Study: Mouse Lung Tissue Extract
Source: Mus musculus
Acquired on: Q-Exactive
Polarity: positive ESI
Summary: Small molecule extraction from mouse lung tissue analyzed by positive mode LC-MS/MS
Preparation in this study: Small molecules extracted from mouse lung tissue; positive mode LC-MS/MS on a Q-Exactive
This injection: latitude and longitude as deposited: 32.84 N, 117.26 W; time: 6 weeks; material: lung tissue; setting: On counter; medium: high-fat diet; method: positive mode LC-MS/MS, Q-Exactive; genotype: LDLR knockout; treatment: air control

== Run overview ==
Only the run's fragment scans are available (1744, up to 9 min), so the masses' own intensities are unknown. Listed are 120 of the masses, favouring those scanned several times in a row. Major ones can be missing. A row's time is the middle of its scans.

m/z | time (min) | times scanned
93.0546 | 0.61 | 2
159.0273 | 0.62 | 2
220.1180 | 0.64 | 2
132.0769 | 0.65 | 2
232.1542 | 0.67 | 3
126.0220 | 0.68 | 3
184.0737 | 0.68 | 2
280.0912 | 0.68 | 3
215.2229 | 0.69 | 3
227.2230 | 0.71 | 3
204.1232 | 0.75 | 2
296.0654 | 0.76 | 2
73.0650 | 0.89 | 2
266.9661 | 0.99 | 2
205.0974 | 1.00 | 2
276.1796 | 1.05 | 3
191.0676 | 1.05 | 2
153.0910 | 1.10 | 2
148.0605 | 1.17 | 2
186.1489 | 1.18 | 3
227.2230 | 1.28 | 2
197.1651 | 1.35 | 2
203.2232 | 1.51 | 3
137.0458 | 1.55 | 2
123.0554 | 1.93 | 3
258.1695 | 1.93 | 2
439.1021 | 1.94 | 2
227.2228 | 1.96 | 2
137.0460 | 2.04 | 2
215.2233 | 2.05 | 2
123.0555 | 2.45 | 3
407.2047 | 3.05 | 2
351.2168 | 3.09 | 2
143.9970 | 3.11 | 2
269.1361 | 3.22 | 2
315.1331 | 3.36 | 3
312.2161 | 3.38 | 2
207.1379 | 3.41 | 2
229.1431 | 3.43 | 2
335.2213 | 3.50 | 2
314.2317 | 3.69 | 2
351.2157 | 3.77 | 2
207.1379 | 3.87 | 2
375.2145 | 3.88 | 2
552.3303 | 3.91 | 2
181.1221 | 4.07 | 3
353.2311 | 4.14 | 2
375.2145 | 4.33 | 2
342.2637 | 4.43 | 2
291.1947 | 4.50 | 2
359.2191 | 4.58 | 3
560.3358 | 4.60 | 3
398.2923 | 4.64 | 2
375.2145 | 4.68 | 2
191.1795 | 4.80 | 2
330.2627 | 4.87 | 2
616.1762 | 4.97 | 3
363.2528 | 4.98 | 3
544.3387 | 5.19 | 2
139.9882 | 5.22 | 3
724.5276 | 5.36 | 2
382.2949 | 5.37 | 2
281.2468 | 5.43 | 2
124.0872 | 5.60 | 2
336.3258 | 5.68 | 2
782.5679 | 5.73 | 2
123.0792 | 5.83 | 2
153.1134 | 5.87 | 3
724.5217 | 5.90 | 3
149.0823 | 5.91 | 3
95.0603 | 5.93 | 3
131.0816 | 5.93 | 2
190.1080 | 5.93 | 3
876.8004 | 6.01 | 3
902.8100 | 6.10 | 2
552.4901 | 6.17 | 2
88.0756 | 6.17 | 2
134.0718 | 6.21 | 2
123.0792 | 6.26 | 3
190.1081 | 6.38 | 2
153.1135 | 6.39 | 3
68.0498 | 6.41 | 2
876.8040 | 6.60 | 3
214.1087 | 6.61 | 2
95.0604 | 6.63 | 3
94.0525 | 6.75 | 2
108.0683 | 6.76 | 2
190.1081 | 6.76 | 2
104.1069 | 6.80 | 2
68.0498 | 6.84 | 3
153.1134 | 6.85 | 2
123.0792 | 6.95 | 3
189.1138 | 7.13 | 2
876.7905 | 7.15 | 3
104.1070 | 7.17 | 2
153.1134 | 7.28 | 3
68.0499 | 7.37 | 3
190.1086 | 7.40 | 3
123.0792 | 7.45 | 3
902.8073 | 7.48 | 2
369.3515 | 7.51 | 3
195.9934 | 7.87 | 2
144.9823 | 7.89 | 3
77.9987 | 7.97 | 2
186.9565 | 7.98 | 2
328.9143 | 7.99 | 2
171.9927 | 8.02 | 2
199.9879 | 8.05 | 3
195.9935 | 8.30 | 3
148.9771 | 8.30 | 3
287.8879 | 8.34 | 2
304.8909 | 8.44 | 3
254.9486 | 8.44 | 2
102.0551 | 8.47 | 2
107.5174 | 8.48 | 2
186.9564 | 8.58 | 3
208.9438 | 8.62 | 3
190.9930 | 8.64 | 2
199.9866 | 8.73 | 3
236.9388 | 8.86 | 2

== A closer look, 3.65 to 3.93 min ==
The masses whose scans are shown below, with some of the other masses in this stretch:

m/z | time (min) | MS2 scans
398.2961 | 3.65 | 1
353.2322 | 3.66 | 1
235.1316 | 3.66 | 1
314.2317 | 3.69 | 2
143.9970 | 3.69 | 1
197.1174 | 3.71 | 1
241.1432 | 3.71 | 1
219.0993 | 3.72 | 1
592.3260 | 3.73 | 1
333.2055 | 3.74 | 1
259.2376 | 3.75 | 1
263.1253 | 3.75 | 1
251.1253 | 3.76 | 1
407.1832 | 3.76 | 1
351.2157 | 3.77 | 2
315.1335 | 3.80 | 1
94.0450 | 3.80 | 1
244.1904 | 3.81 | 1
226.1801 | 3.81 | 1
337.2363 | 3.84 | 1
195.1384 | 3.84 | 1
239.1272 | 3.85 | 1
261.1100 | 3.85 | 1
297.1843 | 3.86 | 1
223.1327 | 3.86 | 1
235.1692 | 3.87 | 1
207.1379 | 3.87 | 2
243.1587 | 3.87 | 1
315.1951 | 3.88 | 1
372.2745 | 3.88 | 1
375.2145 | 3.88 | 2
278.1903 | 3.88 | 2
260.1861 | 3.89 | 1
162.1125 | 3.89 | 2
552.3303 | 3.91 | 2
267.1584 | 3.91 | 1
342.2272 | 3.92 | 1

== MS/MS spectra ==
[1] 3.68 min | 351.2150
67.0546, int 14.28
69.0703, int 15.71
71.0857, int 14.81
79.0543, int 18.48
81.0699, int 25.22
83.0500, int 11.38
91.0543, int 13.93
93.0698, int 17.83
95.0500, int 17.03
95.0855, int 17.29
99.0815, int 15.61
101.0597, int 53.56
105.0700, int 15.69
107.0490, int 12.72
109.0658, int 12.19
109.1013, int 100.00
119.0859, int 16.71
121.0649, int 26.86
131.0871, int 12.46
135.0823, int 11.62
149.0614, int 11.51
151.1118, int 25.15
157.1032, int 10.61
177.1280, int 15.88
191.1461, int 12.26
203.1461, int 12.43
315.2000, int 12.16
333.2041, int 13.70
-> Fragment formulas: 151.1118 C10H15O+, 121.0649 C8H9O+, 109.1013 C8H13+, 101.0597 C5H9O2+, 81.0699 C6H9+, 79.0543 C6H7+. Ion formula C20H31O5+; adduct and structure open.

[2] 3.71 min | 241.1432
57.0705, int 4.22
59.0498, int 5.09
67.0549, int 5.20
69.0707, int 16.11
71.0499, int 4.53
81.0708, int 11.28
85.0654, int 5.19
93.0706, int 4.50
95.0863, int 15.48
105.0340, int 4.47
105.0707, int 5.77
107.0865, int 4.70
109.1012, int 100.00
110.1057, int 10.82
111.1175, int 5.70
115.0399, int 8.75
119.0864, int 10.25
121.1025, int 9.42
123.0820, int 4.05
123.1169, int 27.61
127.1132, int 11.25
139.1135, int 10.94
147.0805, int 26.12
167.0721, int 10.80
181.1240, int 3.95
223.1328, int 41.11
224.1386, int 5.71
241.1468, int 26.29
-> Ion C13H21O4+, likely [M+H]+ of C13H20O4; structure open.

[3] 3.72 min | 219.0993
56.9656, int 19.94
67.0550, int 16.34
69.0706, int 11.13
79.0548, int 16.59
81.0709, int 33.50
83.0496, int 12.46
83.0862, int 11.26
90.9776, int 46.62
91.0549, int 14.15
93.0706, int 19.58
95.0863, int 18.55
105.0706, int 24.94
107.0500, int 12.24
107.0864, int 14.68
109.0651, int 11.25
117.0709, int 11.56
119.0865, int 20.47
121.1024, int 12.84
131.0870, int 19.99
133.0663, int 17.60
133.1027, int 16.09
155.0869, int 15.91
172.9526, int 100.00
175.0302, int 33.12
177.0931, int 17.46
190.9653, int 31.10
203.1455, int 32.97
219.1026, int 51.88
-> Assigned ions: 119.0865 C9H11+, 105.0706 C8H9+, 93.0706 C7H9+, 81.0709 C6H9+. Best ion formula, uncertain: C11H16NaO3+.

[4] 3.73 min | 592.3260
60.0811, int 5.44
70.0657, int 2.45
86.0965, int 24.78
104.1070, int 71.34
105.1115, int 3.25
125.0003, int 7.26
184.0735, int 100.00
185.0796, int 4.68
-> Low-mass fragments fit 104.1070 C5H14NO+, 86.0965 C5H12N+, 60.0811 C3H10N+. Often a marker: 104.1070 (choline); isomers are possible. Formula candidates: C28H51NO10P+, score 0.34.

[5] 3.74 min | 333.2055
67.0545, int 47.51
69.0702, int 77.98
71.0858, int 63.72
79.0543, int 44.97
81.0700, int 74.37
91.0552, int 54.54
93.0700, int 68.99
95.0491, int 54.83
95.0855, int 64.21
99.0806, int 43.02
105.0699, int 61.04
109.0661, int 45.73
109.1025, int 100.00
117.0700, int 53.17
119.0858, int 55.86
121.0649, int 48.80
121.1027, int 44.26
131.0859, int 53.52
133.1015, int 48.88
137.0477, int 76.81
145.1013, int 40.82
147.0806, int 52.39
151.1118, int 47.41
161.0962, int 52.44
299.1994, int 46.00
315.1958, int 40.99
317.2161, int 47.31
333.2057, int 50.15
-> Losses from the precursor: H2O to 315.1958. Ion formula C20H29O4+; adduct and structure open.

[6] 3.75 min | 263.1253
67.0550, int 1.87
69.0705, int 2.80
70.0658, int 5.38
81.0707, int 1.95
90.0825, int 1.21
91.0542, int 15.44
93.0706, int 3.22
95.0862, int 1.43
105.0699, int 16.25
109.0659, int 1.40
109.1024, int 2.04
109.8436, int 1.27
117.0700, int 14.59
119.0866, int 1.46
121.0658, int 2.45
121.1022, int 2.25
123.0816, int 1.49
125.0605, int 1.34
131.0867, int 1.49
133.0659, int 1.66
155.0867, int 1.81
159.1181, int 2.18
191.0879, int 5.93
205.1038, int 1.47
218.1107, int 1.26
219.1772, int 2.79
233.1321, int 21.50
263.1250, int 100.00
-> Elutes with scan 2, and the two masses fit one molecule, C13H20O4, as [M+H]+ there and [M+Na]+ here. Without that clue: Low-mass fragments fit 105.0699 C8H9+, 93.0706 C7H9+, 91.0542 C7H7+, 70.0658 C4H8N+, 69.0705 C5H9+. Often a marker: 91.0542 (benzyl or tropylium), 70.0658 (proline immonium); isomers are possible.

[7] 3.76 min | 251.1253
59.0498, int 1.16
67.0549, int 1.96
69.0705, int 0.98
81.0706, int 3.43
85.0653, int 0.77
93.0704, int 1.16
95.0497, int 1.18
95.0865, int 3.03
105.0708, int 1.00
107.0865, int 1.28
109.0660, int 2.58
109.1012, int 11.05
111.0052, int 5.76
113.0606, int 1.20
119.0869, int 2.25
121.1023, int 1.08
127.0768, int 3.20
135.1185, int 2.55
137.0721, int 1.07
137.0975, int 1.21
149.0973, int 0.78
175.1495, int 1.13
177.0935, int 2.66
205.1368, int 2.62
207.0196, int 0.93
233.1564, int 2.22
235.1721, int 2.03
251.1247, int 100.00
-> Assigned product ions: 111.0052 C3H4NaO3+, 109.1012 C8H13+, 95.0865 C7H11+, 81.0706 C6H9+. Best ion formula, uncertain: C12H20NaO4+.

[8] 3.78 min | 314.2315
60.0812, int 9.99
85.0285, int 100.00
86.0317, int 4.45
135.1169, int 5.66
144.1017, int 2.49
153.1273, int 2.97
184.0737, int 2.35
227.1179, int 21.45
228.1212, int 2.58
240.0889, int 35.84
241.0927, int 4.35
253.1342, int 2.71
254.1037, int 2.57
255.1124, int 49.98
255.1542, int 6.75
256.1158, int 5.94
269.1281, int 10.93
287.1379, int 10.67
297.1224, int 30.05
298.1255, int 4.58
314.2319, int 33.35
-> Fragments: 85.0285 C4H5O2+, 60.0812 C3H10N+. Ion formula C17H32NO4+; adduct and structure open. Much of the strong signal is not assigned to this ion.

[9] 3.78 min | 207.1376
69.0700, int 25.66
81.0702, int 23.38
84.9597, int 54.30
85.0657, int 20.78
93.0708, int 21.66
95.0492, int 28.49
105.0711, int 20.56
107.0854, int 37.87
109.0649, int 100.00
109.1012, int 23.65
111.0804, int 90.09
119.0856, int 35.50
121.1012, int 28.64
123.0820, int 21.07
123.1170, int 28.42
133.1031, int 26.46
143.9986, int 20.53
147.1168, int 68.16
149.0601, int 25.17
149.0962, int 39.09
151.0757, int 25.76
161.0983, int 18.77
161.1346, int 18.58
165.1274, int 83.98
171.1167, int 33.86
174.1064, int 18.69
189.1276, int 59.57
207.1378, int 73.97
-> Assigned product ions: 165.1274 C11H17O+, 111.0804 C7H11O+, 109.0649 C7H9O+. Ion formula C13H19O2+; adduct and structure open.

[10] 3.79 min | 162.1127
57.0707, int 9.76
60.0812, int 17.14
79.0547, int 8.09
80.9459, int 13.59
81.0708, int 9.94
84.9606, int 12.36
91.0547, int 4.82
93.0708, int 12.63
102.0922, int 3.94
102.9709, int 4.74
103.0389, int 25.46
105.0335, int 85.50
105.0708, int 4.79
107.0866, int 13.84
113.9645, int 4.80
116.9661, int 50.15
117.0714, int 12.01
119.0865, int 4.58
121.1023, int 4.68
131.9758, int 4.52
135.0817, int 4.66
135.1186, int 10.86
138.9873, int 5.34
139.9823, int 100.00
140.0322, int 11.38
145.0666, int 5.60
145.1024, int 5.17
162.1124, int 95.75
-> Losses from the precursor: C3H9N to 103.0389. Fragments: 103.0389 C4H7O3+, 60.0812 C3H10N+. Ion formula C7H16NO3+; adduct and structure open. Much of the strong signal is not assigned to this ion.

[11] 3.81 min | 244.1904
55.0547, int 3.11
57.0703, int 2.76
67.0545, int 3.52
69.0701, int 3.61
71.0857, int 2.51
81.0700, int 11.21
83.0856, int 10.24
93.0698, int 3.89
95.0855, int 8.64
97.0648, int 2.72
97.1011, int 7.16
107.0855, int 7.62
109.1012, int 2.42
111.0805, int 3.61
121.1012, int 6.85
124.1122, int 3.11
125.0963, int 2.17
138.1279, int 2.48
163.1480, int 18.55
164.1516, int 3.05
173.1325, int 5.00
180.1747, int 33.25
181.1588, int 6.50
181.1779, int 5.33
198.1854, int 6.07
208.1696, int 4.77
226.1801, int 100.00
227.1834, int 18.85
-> Peaks explained: 226.1801 C13H24NO2+, 180.1747 C12H22N+, 163.1480 C12H19+, 81.0700 C6H9+. Ion C13H26NO3+, likely [M+H]+ of C13H25NO3; structure open. Class: Fatty Acyls.
Structure candidates for C13H25NO3 [M+H]+, most likely first: 13-amino-13-oxotridecanoic acid, NC(=O)CCCCCCCCCCCC(=O)O (in silico) (0.21); something else (0.79)

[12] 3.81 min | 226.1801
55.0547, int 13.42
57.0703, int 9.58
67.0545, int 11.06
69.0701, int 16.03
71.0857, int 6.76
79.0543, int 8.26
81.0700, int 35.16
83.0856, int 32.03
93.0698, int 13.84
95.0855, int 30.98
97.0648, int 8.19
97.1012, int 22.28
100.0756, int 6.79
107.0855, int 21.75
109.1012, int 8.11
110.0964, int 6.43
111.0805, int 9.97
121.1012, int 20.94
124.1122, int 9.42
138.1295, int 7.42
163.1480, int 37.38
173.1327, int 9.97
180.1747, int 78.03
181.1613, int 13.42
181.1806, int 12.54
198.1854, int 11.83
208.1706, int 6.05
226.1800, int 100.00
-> Elutes with scan 11, and together they fit one molecule, C13H25NO3, as [M+H]+ there and [M+H-H2O]+ here. The ion is then C13H24NO2+.

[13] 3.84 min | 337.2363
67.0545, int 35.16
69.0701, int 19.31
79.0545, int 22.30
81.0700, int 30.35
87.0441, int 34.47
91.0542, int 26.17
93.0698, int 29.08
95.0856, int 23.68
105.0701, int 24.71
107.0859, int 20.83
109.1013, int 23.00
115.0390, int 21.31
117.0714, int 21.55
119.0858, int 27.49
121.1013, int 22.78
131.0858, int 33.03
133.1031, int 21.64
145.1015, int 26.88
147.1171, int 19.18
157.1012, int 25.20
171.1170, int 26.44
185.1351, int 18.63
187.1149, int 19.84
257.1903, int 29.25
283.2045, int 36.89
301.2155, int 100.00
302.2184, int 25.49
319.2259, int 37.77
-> Fragment formulas: 319.2259 C20H31O3+, 301.2155 C20H29O2+. Ion formula C20H33O4+; adduct and structure open.

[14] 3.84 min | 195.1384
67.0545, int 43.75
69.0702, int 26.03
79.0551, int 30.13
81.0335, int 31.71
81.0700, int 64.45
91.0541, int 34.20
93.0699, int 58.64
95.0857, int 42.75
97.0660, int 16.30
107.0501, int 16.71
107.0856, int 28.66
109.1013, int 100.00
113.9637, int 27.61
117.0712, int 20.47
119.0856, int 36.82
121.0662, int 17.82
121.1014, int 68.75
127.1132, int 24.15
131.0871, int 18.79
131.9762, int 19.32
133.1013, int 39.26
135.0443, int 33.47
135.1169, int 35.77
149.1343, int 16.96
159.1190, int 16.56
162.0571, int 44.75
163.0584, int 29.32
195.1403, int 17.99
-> Assigned ions: 121.1014 C9H13+, 109.1013 C8H13+. Ion formula C12H19O2+; adduct and structure open.

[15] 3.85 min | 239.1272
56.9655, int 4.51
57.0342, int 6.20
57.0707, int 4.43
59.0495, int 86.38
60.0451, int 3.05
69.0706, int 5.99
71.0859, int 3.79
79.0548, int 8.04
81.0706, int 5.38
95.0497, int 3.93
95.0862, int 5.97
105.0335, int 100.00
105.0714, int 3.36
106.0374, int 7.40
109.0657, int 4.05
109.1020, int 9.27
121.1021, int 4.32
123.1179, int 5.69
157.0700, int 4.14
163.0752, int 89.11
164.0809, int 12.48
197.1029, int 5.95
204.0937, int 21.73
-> Peaks explained: 163.0752 C10H11O2+, 109.1020 C8H13+, 105.0335 C7H5O+, 79.0548 C6H7+, 59.0495 C3H7O+, 57.0342 C3H5O+. Ion C13H19O4+, likely [M+H]+ of C13H18O4; structure open. Class: Benzene and substituted derivatives.

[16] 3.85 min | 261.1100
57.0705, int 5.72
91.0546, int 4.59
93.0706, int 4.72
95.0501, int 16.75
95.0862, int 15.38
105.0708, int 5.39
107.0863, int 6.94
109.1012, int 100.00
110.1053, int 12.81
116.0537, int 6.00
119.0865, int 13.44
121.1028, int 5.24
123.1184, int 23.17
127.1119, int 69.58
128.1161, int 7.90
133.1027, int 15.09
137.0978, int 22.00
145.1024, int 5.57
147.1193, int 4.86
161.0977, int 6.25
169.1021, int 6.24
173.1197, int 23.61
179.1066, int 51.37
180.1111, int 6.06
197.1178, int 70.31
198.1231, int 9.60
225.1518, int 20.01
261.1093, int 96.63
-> Appears at about the same time as scan 15, and the two masses fit one molecule, C13H18O4, as [M+H]+ there and [M+Na]+ here. That would make the ion C13H18NaO4+.

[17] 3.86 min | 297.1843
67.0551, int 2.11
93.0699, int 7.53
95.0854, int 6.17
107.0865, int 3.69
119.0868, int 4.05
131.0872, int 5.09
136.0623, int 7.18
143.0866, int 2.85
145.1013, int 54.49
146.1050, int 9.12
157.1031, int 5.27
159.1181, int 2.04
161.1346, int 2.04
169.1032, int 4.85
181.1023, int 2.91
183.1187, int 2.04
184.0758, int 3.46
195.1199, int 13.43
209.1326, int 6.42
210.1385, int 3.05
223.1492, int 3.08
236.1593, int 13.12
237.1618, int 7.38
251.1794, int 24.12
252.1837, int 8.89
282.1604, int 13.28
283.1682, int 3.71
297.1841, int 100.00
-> Assigned ions: 251.1794 C19H23+, 145.1013 C11H13+. Ion formula C20H25O2+; adduct and structure open. Class: Prenol lipids.

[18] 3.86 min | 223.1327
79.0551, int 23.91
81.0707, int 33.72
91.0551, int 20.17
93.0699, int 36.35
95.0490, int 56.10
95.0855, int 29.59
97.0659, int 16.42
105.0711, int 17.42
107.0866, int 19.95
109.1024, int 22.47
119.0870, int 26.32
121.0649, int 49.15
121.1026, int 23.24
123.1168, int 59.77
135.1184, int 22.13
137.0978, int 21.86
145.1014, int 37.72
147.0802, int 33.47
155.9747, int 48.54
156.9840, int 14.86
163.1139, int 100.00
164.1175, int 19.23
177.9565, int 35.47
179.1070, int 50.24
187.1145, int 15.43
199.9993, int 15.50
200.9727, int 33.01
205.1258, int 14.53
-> Peaks explained: 179.1070 C11H15O2+, 123.1168 C9H15+, 95.0490 C6H7O+. Ion formula C13H19O3+; adduct and structure open.
Structure candidates for C13H18O3 [M+H]+, most likely first: CC(=O)C=CC12OC1(C)C(=O)CCC2(C)C (0.25); something else (0.75)

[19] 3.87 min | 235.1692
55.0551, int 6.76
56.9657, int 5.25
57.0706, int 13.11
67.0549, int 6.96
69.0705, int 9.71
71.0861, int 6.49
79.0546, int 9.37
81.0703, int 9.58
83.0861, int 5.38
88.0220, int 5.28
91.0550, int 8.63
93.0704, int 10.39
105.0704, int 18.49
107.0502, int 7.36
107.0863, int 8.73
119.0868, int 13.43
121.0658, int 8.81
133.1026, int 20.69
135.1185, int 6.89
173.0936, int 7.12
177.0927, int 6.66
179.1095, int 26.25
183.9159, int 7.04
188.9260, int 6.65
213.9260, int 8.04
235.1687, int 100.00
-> Assigned ions: 119.0868 C9H11+, 105.0704 C8H9+, 93.0704 C7H9+, 81.0703 C6H9+, 69.0705 C5H9+, 57.0706 C4H9+. Ion C15H23O2+, likely [M+H]+ of C15H22O2; structure open.
Structure candidates for C15H22O2 [M+H]+, most likely first: 3,5-Ditert-butyl-4-hydroxybenzaldehyde, CC(C)(C)c1cc(C=O)cc(C(C)(C)C)c1O (0.20); something else (0.80)

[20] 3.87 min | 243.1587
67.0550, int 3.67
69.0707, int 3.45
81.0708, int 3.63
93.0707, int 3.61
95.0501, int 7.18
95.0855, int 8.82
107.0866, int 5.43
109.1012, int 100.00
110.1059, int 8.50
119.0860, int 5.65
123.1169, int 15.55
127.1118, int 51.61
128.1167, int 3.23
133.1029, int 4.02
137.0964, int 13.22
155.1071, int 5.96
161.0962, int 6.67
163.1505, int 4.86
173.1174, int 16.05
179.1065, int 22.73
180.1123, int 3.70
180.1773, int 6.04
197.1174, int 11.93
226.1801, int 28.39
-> Fragments: 179.1065 C11H15O2+, 127.1118 C8H15O+, 109.1012 C8H13+. Ion C13H23O4+, likely [M+H]+ of C13H22O4; structure open.
Structure candidates for C13H22O4 [M+H]+, most likely first: CCOC(=O)CC12OC(CCC1C)C(C)(C)O2 (0.05); ethyl 3-methyl-2-(6-oxoheptyl)oxirane-2-carboxylate, CCOC(=O)C1(CCCCCC(C)=O)OC1C (0.03); something else (0.92)

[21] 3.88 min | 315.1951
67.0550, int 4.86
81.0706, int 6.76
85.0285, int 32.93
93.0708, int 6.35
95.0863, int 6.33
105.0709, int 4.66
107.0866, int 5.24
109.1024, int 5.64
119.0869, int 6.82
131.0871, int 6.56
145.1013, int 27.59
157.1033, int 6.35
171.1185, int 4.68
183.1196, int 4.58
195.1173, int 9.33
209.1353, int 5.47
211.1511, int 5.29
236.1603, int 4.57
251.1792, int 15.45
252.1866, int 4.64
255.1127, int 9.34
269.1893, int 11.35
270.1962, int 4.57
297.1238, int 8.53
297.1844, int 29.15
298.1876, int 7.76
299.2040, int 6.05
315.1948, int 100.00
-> Fragments: 297.1844 C20H25O2+, 269.1893 C19H25O+, 251.1792 C19H23+, 195.1173 C15H15+, 145.1013 C11H13+, 85.0285 C4H5O2+. Ion formula C20H27O3+; adduct and structure open.

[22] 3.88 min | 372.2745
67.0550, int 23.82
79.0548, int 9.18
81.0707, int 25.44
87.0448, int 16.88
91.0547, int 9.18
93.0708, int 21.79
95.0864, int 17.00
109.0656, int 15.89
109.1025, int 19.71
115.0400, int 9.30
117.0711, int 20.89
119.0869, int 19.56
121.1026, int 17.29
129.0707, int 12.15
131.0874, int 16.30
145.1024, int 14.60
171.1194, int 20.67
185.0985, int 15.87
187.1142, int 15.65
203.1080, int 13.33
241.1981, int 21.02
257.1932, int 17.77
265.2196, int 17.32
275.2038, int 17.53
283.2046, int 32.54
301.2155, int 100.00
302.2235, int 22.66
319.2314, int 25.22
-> Fragment formulas: 301.2155 C20H29O2+, 283.2046 C20H27O+. [M+NH4]+ of C20H34O5; a weak lead is dinoprost, CCCCCC(O)C=CC1C(O)CC(O)C1CC=CCCCC(=O)O or something close to it.
Structure candidates for C20H34O5 [M+NH4]+, most likely first: dinoprost, CCCCCC(O)C=CC1C(O)CC(O)C1CC=CCCCC(=O)O (0.42); 5-F2c-IsoP, CCCCCC=CCC1C(O)CC(O)C1C=CC(O)CCCC(=O)O (0.07); CCCCCC=CC(O)C1C(O)CC(O)C1CC=CCCCC(=O)O (0.06); CCCCCC(O)C=CC1C(O)CC2OC(CCCC(=O)O)CCC21 (0.05); something else (0.40)

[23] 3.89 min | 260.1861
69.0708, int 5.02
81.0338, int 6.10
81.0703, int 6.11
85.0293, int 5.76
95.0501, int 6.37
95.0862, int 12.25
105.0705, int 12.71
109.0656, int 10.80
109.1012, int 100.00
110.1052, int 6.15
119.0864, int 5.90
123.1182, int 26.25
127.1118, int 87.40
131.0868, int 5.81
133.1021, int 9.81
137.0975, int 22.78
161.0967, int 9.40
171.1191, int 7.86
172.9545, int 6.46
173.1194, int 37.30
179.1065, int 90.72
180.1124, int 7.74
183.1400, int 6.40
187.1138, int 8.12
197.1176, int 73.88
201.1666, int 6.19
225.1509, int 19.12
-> Appears at about the same time as scan 20, and the two masses fit one molecule, C13H22O4, as [M+H]+ there and [M+NH4]+ here. That would make the ion C13H26NO4+.

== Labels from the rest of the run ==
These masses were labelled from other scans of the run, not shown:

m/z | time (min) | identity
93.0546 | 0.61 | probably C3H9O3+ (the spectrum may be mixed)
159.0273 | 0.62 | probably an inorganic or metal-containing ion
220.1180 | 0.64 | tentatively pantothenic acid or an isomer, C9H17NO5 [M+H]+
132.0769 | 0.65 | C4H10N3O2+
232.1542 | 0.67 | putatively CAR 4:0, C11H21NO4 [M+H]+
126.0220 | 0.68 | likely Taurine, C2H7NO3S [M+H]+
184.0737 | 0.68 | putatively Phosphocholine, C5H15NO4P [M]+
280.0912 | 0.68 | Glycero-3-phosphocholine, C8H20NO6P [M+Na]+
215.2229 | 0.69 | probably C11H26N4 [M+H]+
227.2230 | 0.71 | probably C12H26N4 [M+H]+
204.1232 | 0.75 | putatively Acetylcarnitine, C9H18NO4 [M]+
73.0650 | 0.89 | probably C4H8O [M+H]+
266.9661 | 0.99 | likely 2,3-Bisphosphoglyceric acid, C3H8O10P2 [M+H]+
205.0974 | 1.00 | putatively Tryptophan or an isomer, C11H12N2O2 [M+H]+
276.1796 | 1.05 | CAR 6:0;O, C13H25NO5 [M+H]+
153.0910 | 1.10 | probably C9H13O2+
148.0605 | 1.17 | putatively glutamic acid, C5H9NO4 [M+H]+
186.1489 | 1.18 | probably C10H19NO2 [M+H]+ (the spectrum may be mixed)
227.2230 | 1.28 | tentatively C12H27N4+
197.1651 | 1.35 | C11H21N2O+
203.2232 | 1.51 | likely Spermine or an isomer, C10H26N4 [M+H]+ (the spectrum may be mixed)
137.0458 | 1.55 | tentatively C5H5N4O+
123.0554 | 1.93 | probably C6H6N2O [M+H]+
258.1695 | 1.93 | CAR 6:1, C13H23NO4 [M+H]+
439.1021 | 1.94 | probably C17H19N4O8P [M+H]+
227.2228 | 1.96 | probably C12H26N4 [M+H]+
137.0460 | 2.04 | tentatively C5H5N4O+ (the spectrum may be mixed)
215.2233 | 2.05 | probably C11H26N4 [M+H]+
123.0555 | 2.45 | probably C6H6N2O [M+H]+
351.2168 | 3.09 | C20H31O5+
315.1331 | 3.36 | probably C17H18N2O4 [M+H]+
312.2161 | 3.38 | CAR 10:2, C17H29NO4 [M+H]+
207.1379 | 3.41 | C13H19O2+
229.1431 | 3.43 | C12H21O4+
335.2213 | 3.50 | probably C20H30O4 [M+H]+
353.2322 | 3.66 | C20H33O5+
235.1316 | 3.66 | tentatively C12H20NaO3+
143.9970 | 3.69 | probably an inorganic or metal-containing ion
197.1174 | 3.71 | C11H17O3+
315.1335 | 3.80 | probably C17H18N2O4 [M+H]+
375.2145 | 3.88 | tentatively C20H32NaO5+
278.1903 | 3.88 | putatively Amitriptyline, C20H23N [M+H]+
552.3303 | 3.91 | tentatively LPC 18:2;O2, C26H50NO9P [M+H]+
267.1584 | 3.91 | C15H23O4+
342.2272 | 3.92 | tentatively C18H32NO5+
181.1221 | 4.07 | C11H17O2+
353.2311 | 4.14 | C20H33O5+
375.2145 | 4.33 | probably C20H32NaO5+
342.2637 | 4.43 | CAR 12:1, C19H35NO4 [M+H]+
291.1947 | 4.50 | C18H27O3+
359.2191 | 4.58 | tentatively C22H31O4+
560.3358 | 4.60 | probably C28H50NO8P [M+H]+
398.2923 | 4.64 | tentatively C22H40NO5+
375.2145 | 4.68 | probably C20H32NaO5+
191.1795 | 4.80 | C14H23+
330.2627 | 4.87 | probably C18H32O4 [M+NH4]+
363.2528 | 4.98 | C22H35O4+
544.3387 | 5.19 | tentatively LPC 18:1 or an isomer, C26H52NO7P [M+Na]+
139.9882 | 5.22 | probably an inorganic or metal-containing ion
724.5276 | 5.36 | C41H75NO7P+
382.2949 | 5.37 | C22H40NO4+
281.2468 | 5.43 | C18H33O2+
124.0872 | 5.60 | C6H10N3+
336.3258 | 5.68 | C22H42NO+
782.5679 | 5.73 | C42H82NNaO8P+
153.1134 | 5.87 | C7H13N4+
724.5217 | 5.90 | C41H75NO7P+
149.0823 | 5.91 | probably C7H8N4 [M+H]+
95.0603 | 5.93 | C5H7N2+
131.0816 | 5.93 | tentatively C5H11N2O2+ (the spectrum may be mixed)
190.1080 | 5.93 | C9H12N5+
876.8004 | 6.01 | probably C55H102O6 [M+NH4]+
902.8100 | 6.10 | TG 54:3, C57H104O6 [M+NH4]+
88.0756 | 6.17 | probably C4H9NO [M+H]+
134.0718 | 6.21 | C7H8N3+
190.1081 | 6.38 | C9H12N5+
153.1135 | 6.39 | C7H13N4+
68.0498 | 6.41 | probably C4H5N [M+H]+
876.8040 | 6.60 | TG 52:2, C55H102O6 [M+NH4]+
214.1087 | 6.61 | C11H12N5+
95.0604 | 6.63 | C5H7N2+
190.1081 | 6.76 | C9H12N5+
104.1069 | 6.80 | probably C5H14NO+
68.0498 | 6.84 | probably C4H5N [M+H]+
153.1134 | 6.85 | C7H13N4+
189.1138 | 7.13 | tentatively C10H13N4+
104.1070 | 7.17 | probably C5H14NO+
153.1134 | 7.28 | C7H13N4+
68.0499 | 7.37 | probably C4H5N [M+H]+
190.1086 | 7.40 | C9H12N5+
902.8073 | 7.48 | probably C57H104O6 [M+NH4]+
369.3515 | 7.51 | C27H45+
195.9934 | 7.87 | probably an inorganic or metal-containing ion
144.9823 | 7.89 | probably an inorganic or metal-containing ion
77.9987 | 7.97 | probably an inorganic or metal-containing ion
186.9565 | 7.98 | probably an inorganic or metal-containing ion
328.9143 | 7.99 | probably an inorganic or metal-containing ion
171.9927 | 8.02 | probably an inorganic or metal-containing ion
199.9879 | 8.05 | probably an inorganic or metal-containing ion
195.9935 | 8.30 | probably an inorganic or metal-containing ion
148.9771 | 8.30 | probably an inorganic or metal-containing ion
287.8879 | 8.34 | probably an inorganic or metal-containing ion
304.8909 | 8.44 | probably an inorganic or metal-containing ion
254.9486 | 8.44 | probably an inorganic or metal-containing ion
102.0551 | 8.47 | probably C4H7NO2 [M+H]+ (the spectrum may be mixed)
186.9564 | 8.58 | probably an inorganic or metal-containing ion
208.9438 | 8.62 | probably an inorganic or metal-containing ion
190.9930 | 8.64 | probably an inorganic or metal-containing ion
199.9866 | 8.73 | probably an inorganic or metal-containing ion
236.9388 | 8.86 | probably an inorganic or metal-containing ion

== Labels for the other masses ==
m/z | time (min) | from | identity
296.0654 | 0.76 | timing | probably [M+K]+ of the molecule that gives 280.0912 (Glycero-3-phosphocholine)
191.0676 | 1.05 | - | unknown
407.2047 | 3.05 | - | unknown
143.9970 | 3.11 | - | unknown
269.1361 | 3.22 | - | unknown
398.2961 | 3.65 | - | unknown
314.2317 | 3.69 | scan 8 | probably C17H32NO4+ (the spectrum may be mixed)
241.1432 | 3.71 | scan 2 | probably C13H20O4 [M+H]+
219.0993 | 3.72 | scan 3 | tentatively C11H16NaO3+
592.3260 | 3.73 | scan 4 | unknown
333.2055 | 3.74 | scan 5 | C20H29O4+
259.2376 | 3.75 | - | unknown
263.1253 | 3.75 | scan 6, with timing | probably [M+Na]+ of the molecule that gives 241.1432 (C13H20O4)
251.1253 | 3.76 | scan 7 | tentatively C12H20NaO4+
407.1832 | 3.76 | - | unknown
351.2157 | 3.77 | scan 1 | C20H31O5+
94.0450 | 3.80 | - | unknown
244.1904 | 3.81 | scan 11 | probably C13H25NO3 [M+H]+
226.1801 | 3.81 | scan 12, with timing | probably [M+H-H2O]+ of the molecule that gives 244.1904 (C13H25NO3)
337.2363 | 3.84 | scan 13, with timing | probably [M+H-H2O]+ of the molecule that gives 372.2745 (tentatively dinoprost or an isomer)
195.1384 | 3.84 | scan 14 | C12H19O2+
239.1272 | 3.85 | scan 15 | probably C13H18O4 [M+H]+
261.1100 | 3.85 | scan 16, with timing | probably [M+Na]+ of the molecule that gives 239.1272 (C13H18O4)
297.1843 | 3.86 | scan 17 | C20H25O2+
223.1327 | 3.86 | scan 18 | C13H19O3+
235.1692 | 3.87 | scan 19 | probably C15H22O2 [M+H]+
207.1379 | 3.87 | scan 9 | C13H19O2+
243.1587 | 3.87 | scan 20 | probably C13H22O4 [M+H]+
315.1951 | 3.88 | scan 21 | C20H27O3+
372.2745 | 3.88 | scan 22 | tentatively dinoprost or an isomer, C20H34O5 [M+NH4]+
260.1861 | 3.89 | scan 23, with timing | probably [M+NH4]+ of the molecule that gives 243.1587 (C13H22O4)
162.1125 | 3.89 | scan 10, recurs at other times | probably C7H16NO3+ (the spectrum may be mixed) (perhaps background, or a peak's tail)
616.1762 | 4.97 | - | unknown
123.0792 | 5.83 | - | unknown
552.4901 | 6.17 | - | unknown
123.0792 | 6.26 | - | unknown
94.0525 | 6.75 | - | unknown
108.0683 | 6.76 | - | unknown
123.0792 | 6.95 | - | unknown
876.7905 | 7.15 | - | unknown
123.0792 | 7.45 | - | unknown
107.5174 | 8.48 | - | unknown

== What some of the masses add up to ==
- At 0.68 min, 2 masses probably come from one molecule, Glycero-3-phosphocholine (C8H20NO6P): 280.0912 [M+Na]+ and 296.0654 [M+K]+.
- At 3.71 min, 2 masses probably come from one molecule, C13H20O4: 241.1432 [M+H]+ and 263.1253 [M+Na]+.
- At 3.81 min, 2 masses probably come from one molecule, C13H25NO3: 244.1904 [M+H]+ and 226.1801 [M+H-H2O]+.
- At 3.85 min, 2 masses probably come from one molecule, C13H18O4: 239.1272 [M+H]+ and 261.1100 [M+Na]+.
- At 3.87 min, 2 masses probably come from one molecule, C13H22O4: 243.1587 [M+H]+ and 260.1861 [M+NH4]+.
- At 3.88 min, 2 masses probably come from one molecule, tentatively dinoprost or an isomer (C20H34O5): 372.2745 [M+NH4]+ and 337.2363 [M+H-H2O]+.